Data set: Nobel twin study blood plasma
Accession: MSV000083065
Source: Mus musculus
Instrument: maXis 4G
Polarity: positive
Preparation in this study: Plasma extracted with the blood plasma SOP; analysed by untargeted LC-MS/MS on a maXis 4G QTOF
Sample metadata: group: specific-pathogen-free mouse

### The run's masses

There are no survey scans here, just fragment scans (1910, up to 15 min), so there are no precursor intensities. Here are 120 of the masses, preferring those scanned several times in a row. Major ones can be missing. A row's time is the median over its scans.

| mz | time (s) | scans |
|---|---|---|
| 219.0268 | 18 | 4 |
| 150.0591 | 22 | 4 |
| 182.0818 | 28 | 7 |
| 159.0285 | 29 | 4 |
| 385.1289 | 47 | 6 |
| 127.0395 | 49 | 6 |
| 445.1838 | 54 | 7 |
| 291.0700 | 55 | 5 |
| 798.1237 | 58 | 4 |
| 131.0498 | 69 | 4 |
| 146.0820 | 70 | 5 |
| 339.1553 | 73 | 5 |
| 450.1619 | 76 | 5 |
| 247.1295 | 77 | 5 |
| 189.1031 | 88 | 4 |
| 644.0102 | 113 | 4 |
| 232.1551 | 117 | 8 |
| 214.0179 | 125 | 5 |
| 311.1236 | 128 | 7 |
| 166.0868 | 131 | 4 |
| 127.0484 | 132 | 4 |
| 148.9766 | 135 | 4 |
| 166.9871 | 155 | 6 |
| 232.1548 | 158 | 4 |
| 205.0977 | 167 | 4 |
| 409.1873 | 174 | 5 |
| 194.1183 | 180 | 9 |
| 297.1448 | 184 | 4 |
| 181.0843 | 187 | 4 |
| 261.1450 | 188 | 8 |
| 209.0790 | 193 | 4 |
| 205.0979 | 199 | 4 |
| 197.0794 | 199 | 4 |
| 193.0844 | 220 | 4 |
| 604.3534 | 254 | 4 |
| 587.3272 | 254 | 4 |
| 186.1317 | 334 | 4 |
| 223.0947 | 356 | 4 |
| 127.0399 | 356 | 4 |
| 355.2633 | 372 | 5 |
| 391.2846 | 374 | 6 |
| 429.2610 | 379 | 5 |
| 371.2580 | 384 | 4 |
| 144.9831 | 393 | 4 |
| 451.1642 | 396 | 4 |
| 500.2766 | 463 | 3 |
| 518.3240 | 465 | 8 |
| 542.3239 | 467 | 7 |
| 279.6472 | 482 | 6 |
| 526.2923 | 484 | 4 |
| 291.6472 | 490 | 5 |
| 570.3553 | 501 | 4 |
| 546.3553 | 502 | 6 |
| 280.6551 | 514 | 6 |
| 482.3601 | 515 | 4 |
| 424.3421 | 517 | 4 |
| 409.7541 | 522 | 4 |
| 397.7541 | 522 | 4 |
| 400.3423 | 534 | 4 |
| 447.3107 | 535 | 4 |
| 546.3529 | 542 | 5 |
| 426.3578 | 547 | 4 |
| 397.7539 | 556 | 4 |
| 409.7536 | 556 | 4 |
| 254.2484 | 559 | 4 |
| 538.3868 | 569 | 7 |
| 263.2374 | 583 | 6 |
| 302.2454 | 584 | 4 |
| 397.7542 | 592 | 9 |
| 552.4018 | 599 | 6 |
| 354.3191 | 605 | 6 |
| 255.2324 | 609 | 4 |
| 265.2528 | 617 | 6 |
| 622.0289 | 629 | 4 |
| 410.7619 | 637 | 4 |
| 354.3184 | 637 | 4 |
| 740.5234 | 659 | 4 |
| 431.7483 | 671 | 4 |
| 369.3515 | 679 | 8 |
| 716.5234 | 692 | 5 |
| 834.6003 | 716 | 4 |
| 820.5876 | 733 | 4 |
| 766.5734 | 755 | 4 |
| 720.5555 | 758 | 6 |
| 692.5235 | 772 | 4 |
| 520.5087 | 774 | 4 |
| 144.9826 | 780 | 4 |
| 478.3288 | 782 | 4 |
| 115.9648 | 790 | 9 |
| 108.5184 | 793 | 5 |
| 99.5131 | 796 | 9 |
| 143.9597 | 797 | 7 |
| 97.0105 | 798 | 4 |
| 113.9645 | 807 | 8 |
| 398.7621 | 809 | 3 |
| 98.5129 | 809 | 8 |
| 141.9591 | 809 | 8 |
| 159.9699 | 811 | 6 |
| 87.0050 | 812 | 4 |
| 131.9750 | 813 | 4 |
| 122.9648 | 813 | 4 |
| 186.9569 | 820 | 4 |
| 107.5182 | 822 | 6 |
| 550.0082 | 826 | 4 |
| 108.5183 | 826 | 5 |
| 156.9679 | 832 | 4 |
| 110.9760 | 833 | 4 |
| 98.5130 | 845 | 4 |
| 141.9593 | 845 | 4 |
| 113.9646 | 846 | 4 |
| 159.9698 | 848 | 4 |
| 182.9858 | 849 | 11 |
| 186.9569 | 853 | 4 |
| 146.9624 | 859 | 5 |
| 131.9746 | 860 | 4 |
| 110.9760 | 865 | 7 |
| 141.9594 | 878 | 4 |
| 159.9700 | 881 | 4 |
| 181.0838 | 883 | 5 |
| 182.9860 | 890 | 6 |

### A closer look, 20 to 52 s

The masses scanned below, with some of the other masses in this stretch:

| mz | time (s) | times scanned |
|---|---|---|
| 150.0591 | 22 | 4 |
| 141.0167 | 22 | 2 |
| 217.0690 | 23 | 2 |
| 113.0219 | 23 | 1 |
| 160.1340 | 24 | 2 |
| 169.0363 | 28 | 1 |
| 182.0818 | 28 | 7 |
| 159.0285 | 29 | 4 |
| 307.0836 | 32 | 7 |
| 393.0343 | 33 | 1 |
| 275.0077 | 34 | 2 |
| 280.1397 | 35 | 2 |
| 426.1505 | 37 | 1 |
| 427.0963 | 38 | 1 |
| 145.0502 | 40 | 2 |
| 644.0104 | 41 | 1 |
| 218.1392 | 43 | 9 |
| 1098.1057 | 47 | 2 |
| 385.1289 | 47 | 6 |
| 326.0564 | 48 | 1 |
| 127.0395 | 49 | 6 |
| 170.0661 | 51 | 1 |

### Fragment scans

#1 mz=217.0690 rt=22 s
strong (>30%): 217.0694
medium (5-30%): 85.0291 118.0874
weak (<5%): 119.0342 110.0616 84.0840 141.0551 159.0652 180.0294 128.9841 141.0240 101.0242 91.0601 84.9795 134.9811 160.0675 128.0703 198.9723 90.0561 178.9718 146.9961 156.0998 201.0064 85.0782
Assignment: No annotation.

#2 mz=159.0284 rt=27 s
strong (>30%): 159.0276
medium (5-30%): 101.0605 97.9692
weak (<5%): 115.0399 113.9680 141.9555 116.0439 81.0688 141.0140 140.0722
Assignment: Precursor loses CO2 to 115.0399. Low-mass fragments fit 115.0399 C5H7O3+.

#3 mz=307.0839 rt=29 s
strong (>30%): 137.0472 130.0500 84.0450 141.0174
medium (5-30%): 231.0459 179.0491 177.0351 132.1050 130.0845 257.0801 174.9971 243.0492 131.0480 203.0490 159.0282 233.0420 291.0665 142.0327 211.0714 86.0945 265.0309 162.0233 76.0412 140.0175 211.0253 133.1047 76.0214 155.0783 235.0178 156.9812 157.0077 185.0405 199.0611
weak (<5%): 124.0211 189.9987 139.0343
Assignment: Low-mass fragments fit 84.0450 C4H6NO+.

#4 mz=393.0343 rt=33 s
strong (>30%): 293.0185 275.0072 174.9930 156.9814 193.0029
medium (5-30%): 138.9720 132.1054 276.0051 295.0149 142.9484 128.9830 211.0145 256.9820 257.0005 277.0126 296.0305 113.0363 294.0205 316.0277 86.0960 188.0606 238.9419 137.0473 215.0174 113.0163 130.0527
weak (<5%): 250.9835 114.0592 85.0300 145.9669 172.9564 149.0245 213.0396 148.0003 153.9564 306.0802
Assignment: Likely metal adduct ion.

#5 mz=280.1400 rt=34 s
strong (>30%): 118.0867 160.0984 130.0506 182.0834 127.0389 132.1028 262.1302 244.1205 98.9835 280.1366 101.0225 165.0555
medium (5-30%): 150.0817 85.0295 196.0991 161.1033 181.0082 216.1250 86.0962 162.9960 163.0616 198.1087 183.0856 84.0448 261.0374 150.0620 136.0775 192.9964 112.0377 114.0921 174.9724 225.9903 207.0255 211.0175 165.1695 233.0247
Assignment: Best ion formula, uncertain: C11H22NO7+. A better scan would help confirm this.

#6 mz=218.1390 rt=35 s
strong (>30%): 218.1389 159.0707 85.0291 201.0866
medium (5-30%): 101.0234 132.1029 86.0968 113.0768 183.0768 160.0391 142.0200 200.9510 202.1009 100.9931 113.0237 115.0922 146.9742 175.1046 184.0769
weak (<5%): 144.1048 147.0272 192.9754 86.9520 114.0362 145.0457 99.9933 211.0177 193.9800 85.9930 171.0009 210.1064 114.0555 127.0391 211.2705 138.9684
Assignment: Ion formula C10H20NO4+; adduct and structure open.

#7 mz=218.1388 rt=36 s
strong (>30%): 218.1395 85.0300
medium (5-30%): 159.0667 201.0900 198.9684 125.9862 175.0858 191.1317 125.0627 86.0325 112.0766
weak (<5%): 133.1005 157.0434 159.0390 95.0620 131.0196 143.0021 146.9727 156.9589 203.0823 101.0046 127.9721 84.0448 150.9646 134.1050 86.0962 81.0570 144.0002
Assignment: Ion formula C10H20NO4+; adduct and structure open.

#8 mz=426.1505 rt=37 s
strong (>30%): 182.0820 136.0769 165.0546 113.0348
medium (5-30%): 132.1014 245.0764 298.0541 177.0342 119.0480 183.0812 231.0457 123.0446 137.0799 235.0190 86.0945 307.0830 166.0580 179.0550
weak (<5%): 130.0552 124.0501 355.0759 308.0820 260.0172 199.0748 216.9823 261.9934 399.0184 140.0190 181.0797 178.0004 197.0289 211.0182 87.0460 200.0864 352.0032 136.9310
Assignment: Best ion formula, uncertain: C18H24N3O9+.
Assigned peaks: m/z 113.0348 C4H5N2O2+; m/z 119.0480 C6H5N3+•; m/z 123.0446 C7H7O2+; m/z 136.0769 C8H10NO+; m/z 165.0546 C9H9O3+; m/z 179.0550 C6H11O6+; m/z 182.0820 C9H12NO3+; m/z 183.0812 C13H11O+; m/z 307.0830 C15H15O7+
Structure candidates for C18H23N3O9 [M+H]+, most likely first: Glu-Asp-Tyr, NC(CCC(=O)O)C(=O)NC(CC(=O)O)C(=O)NC(Cc1ccc(O)cc1)C(=O)O, p=15%; Asp-Glu-Tyr, NC(CC(=O)O)C(=O)NC(CCC(=O)O)C(=O)NC(Cc1ccc(O)cc1)C(=O)O, p=8%; something else, p=77%

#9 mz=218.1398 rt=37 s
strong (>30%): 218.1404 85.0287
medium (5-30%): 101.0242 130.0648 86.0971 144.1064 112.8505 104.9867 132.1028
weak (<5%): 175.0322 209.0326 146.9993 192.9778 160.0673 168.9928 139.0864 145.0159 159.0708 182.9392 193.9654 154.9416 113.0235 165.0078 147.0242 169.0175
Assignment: Ion formula C10H20NO4+; adduct and structure open. A better scan would help confirm this.
Assigned peaks: m/z 85.0287 C4H5O2+; m/z 86.0971 C5H12N+; m/z 101.0242 C4H5O3+; m/z 113.0235 C5H5O3+; m/z 130.0648 C9H8N+; m/z 132.1028 C6H14NO2+ loss of C4H6O2; m/z 218.1404 C10H20NO4+ precursor

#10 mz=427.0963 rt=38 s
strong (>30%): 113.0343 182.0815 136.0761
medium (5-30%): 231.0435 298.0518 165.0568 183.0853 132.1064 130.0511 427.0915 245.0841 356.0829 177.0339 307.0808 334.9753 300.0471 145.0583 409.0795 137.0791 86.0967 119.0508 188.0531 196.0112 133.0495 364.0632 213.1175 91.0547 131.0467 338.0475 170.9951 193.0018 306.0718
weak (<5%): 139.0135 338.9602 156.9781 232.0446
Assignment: Low-mass fragments fit 136.0761 C8H10NO+, 130.0511 C5H8NO3+, 91.0547 C7H7+, 86.0967 C5H12N+.

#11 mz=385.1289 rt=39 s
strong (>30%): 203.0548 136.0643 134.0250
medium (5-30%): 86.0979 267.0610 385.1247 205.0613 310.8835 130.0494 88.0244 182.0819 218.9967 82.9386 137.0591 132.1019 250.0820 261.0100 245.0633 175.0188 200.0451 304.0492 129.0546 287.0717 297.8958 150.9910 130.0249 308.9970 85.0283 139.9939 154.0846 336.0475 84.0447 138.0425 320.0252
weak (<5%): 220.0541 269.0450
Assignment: [M+H]+ of C14H20N6O5S; best candidate, uncertain: S-adenosylhomocysteine, Nc1ncnc2c1ncn2C1OC(CSCCC(N)C(=O)O)C(O)C1O. Class: 5'-deoxyribonucleosides.
Assigned peaks: m/z 84.0447 C4H6NO+; m/z 85.0283 C4H5O2+; m/z 129.0546 C6H9O3+; m/z 130.0249 C3H4N3O3+; m/z 132.1019 C6H14NO2+; m/z 134.0250 C7H4NO2+; m/z 136.0643 C7H8N2O+•; m/z 182.0819 C9H12NO3+; m/z 203.0548 C6H9N3O5+•; m/z 220.0541 C10H10N3OS+; m/z 245.0633 C6H9N6O5+; m/z 267.0610 C9H9N5O5+•; m/z 269.0450 C8H9N6O3S+
Structure candidates for C14H20N6O5S [M+H]+, most likely first: S-adenosylhomocysteine, Nc1ncnc2c1ncn2C1OC(CSCCC(N)C(=O)O)C(O)C1O, p=58%; something else, p=42%

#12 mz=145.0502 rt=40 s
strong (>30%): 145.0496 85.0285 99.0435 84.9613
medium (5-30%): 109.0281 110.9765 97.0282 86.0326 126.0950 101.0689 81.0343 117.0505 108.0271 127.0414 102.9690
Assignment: Ion formula C6H9O4+; adduct and structure open. A better scan would help confirm this.

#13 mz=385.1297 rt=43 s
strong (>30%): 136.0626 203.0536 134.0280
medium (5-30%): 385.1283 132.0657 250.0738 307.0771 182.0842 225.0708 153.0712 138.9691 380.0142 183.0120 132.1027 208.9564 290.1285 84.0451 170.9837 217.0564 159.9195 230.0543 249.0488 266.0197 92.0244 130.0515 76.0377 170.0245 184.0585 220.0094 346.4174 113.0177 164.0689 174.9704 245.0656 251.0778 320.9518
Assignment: [M+H]+ of C14H20N6O5S; best candidate, uncertain: S-adenosylhomocysteine, Nc1ncnc2c1ncn2C1OC(CSCCC(N)C(=O)O)C(O)C1O. Class: 5'-deoxyribonucleosides.
Assigned peaks: m/z 84.0451 C4H6NO+; m/z 92.0244 C4H2N3+; m/z 113.0177 C4H5N2S+; m/z 132.0657 C5H10NO3+; m/z 132.1027 C6H14NO2+; m/z 134.0280 C4H8NO2S+; m/z 136.0626 C5H6N5+; m/z 174.9704 C5H3O5S+; m/z 183.0120 C8H7O3S+; m/z 225.0708 C10H13N2O2S+; m/z 250.0738 C13H8N5O+; m/z 385.1283 C14H21N6O5S+ precursor
Structure candidates for C14H20N6O5S [M+H]+, most likely first: S-adenosylhomocysteine, Nc1ncnc2c1ncn2C1OC(CSCCC(N)C(=O)O)C(O)C1O, p=58%; Nc1ncnc2c1ncn2C1OC(C(S)CCC(N)C(=O)O)C(O)C1O, p=4%; something else, p=38%

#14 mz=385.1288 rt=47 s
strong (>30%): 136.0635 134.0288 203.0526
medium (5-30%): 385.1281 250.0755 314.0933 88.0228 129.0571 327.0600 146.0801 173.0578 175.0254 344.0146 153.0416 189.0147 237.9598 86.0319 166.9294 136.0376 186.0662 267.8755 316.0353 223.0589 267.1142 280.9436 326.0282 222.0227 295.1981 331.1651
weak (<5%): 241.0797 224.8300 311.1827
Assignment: [M+H]+ of C14H20N6O5S; best candidate, uncertain: S-adenosylhomocysteine, Nc1ncnc2c1ncn2C1OC(CSCCC(N)C(=O)O)C(O)C1O. Class: 5'-deoxyribonucleosides.
Assigned peaks: m/z 88.0228 C3H6NS+; m/z 129.0571 C9H7N+•; m/z 136.0635 C7H8N2O+•; m/z 153.0416 C5H5N4O2+; m/z 173.0578 C7H5N6+; m/z 222.0227 C10H8NO3S+; m/z 223.0589 C7H7N6O3+; m/z 250.0755 C9H16NO5S+; m/z 314.0933 C11H16N5O4S+ loss of C3H5NO; m/z 385.1281 C14H21N6O5S+ precursor
Structure candidates for C14H20N6O5S [M+H]+, most likely first: S-adenosylhomocysteine, Nc1ncnc2c1ncn2C1OC(CSCCC(N)C(=O)O)C(O)C1O, p=58%; Nc1ncnc2c1ncn2C1OC(C(S)CCC(N)C(=O)O)C(O)C1O, p=5%; Nc1ncnc2c1ncn2C1OC(CSCCC(N)OC=O)C(O)C1O, p=4%; CNC(CSCC1OC(n2cnc3c(N)ncnc32)C(O)C1O)C(=O)O (in silico), p=3%; something else, p=30%

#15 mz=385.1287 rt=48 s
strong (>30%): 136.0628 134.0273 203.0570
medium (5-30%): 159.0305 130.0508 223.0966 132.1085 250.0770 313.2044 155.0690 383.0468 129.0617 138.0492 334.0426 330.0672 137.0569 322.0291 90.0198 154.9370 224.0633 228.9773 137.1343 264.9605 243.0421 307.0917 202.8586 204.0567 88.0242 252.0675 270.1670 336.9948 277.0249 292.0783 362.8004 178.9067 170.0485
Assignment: [M+H]+ of C14H20N6O5S; best candidate, uncertain: S-adenosylhomocysteine, Nc1ncnc2c1ncn2C1OC(CSCCC(N)C(=O)O)C(O)C1O. Class: 5'-deoxyribonucleosides.
Assigned peaks: m/z 90.0198 C2H4NO3+; m/z 130.0508 C5H8NO3+; m/z 134.0273 C4H8NO2S+; m/z 136.0628 C5H6N5+; m/z 170.0485 C4H12NO4S+; m/z 243.0421 C12H7N2O4+; m/z 250.0770 C10H12N5OS+
Structure candidates for C14H20N6O5S [M+H]+, most likely first: S-adenosylhomocysteine, Nc1ncnc2c1ncn2C1OC(CSCCC(N)C(=O)O)C(O)C1O, p=58%; Nc1ncnc2c1ncn2C1OC(C(S)CCC(N)C(=O)O)C(O)C1O, p=5%; Nc1ncnc2c1ncn2C1OC(CSCCC(N)OC=O)C(O)C1O, p=4%; something else, p=33%

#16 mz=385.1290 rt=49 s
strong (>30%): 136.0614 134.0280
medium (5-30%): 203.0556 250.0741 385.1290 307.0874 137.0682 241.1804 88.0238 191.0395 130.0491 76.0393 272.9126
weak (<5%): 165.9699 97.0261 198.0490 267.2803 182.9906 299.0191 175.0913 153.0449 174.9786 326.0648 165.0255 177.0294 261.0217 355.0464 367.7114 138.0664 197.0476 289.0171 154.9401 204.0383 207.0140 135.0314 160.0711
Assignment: [M+H]+ of C14H20N6O5S, probably S-adenosylhomocysteine, Nc1ncnc2c1ncn2C1OC(CSCCC(N)C(=O)O)C(O)C1O. Class: 5'-deoxyribonucleosides.
Assigned peaks: m/z 76.0393 C2H6NO2+; m/z 134.0280 C4H8NO2S+ (*SCCC(N)C(=O)O); m/z 175.0913 C7H15N2OS+; m/z 191.0395 C8H7N4S+; m/z 307.0874 C13H15N4O3S+ loss of CH6N2O2; m/z 385.1290 C14H21N6O5S+ precursor
Structure candidates for C14H20N6O5S [M+H]+, most likely first: S-adenosylhomocysteine, Nc1ncnc2c1ncn2C1OC(CSCCC(N)C(=O)O)C(O)C1O, p=82%; something else, p=18%

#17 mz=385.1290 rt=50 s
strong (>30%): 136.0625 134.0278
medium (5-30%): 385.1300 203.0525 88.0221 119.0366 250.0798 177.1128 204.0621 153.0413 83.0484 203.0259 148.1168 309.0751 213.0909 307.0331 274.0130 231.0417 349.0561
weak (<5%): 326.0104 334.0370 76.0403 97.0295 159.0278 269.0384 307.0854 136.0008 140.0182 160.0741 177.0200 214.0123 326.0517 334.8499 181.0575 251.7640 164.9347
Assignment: [M+H]+ of C14H20N6O5S, probably S-adenosylhomocysteine, Nc1ncnc2c1ncn2C1OC(CSCCC(N)C(=O)O)C(O)C1O. Class: 5'-deoxyribonucleosides.
Assigned peaks: m/z 76.0403 C2H6NO2+; m/z 88.0221 C3H6NS+; m/z 97.0295 C5H5O2+; m/z 119.0366 C5H3N4+; m/z 134.0278 C4H8NO2S+ (*SCCC(N)C(=O)O); m/z 136.0625 C5H6N5+ protonated adenine; m/z 153.0413 C5H5N4O2+; m/z 177.1128 C8H17O4+; m/z 204.0621 C6H10N3O5+; m/z 213.0909 C6H17N2O4S+; m/z 231.0417 C11H7N2O4+; m/z 385.1300 C14H21N6O5S+ precursor
Structure candidates for C14H20N6O5S [M+H]+, most likely first: S-adenosylhomocysteine, Nc1ncnc2c1ncn2C1OC(CSCCC(N)C(=O)O)C(O)C1O, p=84%; Nc1ncnc2c1ncn2C1OC(C(O)SCCC(N)C(=O)O)CC1O, p=5%; something else, p=11%

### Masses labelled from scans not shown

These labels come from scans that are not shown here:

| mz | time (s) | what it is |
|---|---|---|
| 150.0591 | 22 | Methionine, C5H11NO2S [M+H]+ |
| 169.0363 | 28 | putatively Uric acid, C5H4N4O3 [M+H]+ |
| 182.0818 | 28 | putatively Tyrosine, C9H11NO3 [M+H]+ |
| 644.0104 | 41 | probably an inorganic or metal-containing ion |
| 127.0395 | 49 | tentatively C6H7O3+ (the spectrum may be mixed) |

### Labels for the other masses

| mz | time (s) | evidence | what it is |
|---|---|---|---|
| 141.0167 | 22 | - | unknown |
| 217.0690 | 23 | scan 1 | unknown |
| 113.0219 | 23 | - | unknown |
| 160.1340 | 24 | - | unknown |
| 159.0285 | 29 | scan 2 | unknown |
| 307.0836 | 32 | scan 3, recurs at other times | unknown (perhaps background, or a peak's tail) |
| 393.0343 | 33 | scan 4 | probably a metal adduct ion |
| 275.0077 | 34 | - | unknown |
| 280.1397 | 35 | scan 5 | tentatively C11H22NO7+ |
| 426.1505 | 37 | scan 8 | tentatively C18H24N3O9+ |
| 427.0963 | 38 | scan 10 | unknown |
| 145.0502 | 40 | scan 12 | probably C6H9O4+ |
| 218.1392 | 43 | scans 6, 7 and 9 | probably C10H20NO4+ |
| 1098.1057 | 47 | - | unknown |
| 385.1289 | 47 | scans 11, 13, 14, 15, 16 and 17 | likely S-adenosylhomocysteine, C14H20N6O5S [M+H]+ |
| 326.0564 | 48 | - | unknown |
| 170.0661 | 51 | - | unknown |